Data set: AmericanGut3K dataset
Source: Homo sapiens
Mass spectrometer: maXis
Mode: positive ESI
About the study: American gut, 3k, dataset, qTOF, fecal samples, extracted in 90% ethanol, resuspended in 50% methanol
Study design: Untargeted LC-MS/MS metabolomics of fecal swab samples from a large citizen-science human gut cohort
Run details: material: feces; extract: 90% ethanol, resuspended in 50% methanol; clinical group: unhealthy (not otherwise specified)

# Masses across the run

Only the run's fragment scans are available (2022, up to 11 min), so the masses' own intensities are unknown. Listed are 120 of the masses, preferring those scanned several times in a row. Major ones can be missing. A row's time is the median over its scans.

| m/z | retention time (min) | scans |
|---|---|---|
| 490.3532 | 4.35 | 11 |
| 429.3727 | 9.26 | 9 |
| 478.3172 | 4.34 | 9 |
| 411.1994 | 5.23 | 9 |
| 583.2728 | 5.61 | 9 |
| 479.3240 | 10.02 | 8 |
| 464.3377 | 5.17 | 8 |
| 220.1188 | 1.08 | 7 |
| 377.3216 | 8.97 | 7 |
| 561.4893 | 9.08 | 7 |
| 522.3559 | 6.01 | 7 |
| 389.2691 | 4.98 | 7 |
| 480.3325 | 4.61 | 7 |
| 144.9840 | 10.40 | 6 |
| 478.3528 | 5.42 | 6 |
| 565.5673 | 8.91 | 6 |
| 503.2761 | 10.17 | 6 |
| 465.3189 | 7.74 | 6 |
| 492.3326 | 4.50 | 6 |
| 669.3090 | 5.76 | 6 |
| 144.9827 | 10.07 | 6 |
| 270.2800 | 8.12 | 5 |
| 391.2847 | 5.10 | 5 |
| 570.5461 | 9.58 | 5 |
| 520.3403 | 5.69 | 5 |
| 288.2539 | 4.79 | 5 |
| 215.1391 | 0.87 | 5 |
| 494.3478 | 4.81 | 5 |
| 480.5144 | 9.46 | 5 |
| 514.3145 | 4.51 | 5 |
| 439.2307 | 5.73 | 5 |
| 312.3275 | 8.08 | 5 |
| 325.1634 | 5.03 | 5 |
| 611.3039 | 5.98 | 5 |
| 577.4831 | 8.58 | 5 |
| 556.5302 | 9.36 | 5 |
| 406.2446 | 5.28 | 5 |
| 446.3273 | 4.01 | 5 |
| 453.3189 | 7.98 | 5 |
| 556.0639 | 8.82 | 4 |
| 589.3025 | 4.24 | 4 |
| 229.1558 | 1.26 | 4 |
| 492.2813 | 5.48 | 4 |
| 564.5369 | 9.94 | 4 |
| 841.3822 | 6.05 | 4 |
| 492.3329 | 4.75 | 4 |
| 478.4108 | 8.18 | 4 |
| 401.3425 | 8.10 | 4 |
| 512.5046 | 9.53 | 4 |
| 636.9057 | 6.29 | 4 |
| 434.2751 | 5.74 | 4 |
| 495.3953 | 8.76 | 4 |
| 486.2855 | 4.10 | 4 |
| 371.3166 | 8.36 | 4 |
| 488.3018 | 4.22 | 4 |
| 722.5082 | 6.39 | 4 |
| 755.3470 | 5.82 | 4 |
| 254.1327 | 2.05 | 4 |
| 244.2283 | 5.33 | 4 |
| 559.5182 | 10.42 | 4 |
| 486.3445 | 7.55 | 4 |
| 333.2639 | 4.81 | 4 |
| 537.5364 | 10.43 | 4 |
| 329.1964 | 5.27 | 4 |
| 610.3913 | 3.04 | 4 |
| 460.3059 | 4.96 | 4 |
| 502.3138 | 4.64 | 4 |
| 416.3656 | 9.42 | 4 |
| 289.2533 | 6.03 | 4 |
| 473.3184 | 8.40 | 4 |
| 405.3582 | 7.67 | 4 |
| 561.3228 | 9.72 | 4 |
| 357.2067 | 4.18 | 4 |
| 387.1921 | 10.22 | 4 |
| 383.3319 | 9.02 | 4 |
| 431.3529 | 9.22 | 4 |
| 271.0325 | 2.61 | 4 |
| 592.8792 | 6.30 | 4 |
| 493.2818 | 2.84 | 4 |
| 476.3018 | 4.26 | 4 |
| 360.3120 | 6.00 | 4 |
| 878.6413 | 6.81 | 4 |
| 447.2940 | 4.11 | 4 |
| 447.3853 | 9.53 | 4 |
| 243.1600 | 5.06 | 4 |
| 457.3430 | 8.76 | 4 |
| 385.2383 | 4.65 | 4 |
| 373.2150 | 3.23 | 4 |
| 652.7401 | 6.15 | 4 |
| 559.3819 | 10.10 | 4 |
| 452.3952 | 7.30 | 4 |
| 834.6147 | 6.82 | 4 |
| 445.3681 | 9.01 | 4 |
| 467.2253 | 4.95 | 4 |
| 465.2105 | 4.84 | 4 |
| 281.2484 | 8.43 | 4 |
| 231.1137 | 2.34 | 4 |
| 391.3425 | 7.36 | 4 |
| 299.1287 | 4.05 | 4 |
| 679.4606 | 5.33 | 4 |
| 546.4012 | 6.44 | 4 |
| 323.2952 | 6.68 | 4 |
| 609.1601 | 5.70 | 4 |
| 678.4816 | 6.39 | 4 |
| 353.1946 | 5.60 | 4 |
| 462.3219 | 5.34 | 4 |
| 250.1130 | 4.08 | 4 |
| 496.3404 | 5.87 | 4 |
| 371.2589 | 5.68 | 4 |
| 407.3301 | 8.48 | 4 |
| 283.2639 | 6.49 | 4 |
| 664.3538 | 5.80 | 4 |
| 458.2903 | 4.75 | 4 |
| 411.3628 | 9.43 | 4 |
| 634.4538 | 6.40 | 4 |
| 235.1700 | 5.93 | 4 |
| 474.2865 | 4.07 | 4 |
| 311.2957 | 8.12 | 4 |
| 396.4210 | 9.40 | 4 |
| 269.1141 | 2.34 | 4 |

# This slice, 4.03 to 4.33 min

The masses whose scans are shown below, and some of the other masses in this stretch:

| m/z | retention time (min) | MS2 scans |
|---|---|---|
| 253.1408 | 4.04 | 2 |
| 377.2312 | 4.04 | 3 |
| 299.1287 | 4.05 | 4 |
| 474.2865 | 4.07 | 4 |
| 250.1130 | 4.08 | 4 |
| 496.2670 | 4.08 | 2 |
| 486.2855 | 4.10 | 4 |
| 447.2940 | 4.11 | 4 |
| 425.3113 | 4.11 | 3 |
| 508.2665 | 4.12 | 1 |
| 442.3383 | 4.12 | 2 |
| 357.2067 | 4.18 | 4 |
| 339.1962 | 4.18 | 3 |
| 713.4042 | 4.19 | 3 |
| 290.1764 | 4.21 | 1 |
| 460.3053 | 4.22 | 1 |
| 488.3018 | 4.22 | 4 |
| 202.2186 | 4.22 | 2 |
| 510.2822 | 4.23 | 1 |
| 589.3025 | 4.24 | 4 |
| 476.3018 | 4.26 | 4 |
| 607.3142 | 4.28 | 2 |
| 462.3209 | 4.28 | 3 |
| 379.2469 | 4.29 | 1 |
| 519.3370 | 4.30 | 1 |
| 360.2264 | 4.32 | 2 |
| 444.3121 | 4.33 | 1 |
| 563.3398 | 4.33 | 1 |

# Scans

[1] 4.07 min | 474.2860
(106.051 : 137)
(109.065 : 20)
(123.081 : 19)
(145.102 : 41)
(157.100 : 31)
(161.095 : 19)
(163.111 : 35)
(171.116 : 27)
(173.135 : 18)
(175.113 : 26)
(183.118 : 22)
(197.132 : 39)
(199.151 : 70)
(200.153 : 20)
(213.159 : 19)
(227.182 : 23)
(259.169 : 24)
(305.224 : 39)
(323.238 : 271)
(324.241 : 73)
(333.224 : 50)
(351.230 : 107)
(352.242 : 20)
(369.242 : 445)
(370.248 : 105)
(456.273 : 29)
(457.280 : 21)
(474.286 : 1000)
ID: By mass alone: 145.102 C11H13+, 106.051 C3H8NO3+.

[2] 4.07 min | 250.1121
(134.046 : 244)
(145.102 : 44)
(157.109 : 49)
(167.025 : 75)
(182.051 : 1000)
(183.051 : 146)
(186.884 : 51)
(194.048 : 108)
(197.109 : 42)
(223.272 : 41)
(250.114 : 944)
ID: Precursor loses C5H8 to 182.051. Ion C11H16N5S+, likely [M+H]+ of C11H15N5S; structure open. A better scan would help confirm this.
Candidates for C11H15N5S [M+H]+, with the chance of each: N-(3-methylbut-2-enyl)-2-methylsulfanyl-7H-purin-6-amine, CSc1nc(NCC=C(C)C)c2[nH]cnc2n1 0.17; something else 0.83

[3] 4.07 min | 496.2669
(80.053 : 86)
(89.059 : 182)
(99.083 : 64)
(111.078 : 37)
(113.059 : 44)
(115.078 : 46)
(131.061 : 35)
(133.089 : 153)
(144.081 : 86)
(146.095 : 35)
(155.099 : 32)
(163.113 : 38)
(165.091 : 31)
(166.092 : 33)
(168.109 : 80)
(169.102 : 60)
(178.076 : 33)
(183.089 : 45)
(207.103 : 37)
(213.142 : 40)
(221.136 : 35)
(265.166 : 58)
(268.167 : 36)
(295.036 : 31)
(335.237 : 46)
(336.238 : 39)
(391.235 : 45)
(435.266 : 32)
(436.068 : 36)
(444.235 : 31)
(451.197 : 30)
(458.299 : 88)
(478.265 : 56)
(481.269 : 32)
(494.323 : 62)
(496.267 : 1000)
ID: Composition C27H39NNaO6+; not identified further. Another ion of the same compound would help confirm this.

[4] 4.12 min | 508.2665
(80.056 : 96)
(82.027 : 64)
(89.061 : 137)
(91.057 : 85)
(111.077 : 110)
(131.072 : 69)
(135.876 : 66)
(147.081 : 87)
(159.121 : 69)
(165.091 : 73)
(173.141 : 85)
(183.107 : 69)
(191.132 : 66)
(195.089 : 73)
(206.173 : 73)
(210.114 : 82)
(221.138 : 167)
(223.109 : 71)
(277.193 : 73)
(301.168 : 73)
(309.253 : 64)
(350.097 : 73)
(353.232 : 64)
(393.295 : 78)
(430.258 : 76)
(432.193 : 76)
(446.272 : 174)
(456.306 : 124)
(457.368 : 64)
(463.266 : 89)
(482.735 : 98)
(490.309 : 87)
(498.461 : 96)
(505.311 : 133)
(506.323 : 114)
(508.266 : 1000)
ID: Composition C28H39NNaO6+; not identified further. Another ion of the same compound would help confirm this.

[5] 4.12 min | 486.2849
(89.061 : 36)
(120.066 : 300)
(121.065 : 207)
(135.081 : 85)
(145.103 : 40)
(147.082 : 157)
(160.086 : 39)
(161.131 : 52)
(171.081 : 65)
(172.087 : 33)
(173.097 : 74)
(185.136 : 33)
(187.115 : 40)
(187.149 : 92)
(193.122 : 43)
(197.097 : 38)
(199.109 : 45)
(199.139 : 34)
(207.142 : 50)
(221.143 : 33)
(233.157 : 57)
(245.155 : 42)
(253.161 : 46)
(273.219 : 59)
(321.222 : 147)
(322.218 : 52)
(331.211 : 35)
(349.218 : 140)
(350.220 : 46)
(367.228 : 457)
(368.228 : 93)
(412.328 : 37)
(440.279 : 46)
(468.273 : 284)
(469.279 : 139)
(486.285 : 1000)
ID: Assigned ions: 367.228 C24H31O3+, 121.065 C8H9O+, 120.066 C4H10NO3+. Ion C28H40NO6+, likely [M+H]+ of C28H39NO6; structure open.

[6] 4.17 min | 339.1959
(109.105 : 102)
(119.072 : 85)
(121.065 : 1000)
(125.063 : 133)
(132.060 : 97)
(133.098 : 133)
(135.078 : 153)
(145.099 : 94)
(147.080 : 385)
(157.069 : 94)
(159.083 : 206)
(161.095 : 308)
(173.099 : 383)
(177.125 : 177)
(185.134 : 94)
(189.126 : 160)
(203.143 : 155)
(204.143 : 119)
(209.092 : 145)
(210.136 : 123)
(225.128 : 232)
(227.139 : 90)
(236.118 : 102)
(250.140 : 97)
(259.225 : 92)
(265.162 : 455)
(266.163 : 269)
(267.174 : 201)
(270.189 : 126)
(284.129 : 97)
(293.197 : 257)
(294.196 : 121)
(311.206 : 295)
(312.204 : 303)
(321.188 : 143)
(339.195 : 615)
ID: Precursor loses H2O to 321.188. Composition C22H27O3+; not identified further. A better scan would help confirm this.

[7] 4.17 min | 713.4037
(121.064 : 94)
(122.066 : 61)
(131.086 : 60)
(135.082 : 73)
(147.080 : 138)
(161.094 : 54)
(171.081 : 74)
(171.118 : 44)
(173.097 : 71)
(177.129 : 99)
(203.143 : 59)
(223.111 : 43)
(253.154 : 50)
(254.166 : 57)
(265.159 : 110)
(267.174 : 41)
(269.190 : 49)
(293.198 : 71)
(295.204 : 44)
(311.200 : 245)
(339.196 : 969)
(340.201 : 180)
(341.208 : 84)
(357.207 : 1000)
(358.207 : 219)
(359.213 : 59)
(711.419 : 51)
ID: Composition C44H57O8+; not identified further.

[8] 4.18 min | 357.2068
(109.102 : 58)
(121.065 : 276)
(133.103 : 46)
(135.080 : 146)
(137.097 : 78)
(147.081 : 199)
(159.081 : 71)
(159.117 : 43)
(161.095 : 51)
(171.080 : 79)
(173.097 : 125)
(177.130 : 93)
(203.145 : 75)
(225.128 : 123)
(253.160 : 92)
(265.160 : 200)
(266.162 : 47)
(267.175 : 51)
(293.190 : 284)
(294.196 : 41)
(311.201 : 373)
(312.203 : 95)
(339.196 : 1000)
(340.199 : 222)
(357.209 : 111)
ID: Assigned product ions: 339.196 C22H27O3+, 311.201 C21H27O2+, 293.190 C21H25O+, 121.065 C8H9O+. Composition C22H29O4+; not identified further. Likely class: Steroids and steroid derivatives.

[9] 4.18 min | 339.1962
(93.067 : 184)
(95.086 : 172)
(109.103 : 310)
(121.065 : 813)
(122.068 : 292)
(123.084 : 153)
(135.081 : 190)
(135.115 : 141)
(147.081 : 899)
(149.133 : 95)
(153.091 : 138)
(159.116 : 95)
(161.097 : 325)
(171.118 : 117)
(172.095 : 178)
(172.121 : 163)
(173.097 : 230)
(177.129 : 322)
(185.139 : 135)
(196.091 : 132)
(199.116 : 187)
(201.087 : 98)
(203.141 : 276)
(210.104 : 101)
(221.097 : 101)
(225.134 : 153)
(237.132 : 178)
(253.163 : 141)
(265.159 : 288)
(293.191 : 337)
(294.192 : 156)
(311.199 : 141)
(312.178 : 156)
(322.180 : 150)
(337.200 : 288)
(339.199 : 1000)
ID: Peaks explained: 147.081 C10H11O+, 121.065 C8H9O+. Composition C22H27O3+; not identified further.
Candidates, with the chance of each: vamorolone, CC1CC2C3CCC4=CC(=O)C=CC4(C)C3=CCC2(C)C1(O)C(=O)CO as [M+H-H2O]+ 0.26; CC12C=CC(=O)C=C1CCC1C2C=CC2(C)C1CCC21CCC(=O)O1 as [M+H]+ 0.14; CC1CC2C3CCC4=CC(=O)C=CC4(C)C3C(O)CC2(C)C1(O)C(=O)CO as [M+H-2H2O]+ 0.03; something else 0.57

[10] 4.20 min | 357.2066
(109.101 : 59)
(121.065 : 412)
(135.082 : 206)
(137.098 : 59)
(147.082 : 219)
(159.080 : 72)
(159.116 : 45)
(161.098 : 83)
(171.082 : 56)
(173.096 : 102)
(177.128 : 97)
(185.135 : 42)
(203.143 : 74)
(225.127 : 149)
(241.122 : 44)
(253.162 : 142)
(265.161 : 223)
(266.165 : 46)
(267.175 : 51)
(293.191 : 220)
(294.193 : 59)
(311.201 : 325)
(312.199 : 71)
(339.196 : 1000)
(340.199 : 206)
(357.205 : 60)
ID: Assigned product ions: 339.196 C22H27O3+, 311.201 C21H27O2+, 121.065 C8H9O+. Composition C22H29O4+; not identified further.

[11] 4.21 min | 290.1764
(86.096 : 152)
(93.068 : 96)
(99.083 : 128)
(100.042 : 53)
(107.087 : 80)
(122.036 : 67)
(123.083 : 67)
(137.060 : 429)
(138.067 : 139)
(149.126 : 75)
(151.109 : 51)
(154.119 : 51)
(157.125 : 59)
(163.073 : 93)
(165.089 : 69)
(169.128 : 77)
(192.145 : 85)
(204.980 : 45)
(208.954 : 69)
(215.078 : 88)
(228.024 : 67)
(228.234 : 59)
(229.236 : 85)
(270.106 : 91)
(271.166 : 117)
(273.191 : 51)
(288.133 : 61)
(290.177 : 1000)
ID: By mass alone: 107.087 C8H11+, 86.096 C5H12N+. Often a marker: 86.096 (leucine or isoleucine immonium); isomers are possible.

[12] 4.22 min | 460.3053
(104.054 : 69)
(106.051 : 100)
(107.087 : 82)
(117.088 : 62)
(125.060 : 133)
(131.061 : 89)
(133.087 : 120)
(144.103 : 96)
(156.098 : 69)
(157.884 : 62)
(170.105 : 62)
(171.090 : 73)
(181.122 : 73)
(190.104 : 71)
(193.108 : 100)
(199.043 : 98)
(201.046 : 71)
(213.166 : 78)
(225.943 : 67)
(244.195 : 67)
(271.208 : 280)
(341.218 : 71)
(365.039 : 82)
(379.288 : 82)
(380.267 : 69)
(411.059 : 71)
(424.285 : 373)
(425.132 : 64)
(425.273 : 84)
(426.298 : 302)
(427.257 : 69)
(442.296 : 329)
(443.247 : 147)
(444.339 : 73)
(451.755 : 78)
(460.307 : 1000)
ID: Precursor loses H2O to 442.296, 2 H2O to 424.285. Assigned ions: 442.296 C27H40NO4+, 424.285 C27H38NO3+, 271.208 C19H27O+. Best ion formula, uncertain: C27H42NO5+.
Candidates for C27H41NO5 [M+H]+, with the chance of each: CCCCN=CC12CCC(O)CC1(O)CCC1C2CCC2(C)C(C3C=CC(=O)O3)CCC12O 0.14; something else 0.86

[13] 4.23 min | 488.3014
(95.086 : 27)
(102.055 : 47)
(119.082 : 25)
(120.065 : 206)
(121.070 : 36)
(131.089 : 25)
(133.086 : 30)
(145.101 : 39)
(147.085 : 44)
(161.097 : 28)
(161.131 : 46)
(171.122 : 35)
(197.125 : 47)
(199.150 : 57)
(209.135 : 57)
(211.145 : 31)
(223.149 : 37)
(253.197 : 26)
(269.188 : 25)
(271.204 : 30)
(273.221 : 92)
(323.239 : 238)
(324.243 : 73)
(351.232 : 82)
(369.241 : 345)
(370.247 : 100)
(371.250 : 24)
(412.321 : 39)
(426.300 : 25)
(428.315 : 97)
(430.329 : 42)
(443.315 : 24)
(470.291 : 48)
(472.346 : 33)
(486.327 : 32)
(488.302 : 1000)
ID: Fragments: 351.232 C24H31O2+, 323.239 C23H31O+, 273.221 C19H29O+, 209.135 C16H17+, 199.150 C15H19+, 120.065 C4H10NO3+. Best ion formula, uncertain: C28H42NO6+.

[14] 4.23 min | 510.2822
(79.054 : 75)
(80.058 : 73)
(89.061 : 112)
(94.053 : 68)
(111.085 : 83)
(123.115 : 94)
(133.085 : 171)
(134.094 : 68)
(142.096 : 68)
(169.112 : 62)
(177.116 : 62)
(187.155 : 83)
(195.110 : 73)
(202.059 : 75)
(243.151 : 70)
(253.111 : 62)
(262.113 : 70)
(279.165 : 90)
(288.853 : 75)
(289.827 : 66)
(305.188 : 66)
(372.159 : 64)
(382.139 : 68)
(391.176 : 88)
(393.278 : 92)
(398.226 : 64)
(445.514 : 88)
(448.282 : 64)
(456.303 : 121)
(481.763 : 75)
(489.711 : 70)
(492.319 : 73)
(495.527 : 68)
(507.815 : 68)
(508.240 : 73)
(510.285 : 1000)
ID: Best ion formula, uncertain: C28H41NNaO6+. Another ion of the same compound would help confirm this.

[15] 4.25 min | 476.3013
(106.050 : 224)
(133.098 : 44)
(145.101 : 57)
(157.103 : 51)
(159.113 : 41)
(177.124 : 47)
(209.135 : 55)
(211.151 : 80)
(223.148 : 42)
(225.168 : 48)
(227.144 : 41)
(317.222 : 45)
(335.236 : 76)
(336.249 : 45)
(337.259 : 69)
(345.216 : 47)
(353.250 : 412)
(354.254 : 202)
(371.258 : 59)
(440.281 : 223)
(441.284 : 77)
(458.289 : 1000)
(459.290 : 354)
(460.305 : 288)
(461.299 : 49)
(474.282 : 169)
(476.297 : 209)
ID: Precursor loses 2 H2O to 440.281. Composition C27H42NO6+; not identified further. A better scan would help confirm this.

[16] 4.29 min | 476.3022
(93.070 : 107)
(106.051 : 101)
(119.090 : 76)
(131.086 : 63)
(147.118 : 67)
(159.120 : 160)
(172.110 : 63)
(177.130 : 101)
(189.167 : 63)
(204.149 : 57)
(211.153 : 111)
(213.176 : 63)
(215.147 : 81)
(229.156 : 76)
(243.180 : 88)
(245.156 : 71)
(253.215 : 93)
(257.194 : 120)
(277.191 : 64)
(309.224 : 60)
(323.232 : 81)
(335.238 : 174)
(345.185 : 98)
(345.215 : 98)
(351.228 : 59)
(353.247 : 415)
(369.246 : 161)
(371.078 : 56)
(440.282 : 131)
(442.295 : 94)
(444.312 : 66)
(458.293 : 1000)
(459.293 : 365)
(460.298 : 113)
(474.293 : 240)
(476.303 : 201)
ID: Assigned ions: 458.293 C27H40NO5+, 440.282 C27H38NO4+, 369.246 C24H33O3+, 335.238 C24H31O+. Composition C27H42NO6+; not identified further.

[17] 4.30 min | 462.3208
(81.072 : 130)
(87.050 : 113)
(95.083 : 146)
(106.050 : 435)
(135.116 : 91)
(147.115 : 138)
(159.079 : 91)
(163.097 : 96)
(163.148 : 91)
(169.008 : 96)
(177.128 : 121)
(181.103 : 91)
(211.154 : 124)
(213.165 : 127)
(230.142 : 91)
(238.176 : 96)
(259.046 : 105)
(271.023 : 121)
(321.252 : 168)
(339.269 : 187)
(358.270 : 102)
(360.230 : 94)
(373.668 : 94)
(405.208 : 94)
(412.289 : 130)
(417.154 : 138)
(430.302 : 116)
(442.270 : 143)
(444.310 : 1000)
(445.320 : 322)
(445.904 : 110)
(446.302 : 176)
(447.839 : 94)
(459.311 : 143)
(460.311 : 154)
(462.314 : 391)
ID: Peaks explained: 339.269 C24H35O+, 106.050 C3H8NO3+. Best ion formula, uncertain: C27H44NO5+.

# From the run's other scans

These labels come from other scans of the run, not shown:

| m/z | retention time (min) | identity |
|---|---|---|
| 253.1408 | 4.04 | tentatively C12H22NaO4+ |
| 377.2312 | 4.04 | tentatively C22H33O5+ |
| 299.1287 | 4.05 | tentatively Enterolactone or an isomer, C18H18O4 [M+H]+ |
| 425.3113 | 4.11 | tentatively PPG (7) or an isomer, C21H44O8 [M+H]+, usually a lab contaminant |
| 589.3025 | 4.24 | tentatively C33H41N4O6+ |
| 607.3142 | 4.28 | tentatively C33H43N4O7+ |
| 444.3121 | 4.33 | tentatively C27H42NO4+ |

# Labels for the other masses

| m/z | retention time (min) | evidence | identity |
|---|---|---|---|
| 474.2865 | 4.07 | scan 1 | unknown |
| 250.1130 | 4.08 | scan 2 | probably C11H15N5S [M+H]+ |
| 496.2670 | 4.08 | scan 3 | probably C27H39NNaO6+ |
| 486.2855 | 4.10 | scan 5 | probably C28H39NO6 [M+H]+ |
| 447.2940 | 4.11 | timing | probably [M+Na]+ of the molecule that gives 425.3113 (tentatively PPG (7) or an isomer), usually a lab contaminant |
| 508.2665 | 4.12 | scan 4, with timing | probably [M+Na]+ of the molecule that gives 486.2855 (C28H39NO6) |
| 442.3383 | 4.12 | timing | probably [M+NH4]+ of the molecule that gives 425.3113 (tentatively PPG (7) or an isomer), usually a lab contaminant |
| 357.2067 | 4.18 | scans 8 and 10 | C22H29O4+ |
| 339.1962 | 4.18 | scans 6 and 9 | probably C22H27O3+ |
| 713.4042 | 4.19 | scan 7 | C44H57O8+ |
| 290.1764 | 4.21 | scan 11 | unknown |
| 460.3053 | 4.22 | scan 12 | tentatively C27H42NO5+ |
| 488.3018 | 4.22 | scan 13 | tentatively C28H42NO6+ |
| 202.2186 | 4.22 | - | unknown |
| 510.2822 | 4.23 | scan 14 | tentatively C28H41NNaO6+ |
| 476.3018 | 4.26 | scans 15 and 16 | probably C27H42NO6+ |
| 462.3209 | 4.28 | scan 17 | tentatively C27H44NO5+ |
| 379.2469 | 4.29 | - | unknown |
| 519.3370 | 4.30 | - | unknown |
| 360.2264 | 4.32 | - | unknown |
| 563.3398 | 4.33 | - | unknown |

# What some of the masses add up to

- At 4.10 min, 2 masses probably come from one molecule, C28H39NO6: 486.2855 [M+H]+ and 508.2665 [M+Na]+.
- At 4.11 min, 3 masses probably come from one molecule, tentatively PPG (7) or an isomer (C21H44O8), usually a lab contaminant: 425.3113 [M+H]+, 447.2940 [M+Na]+ and 442.3383 [M+NH4]+.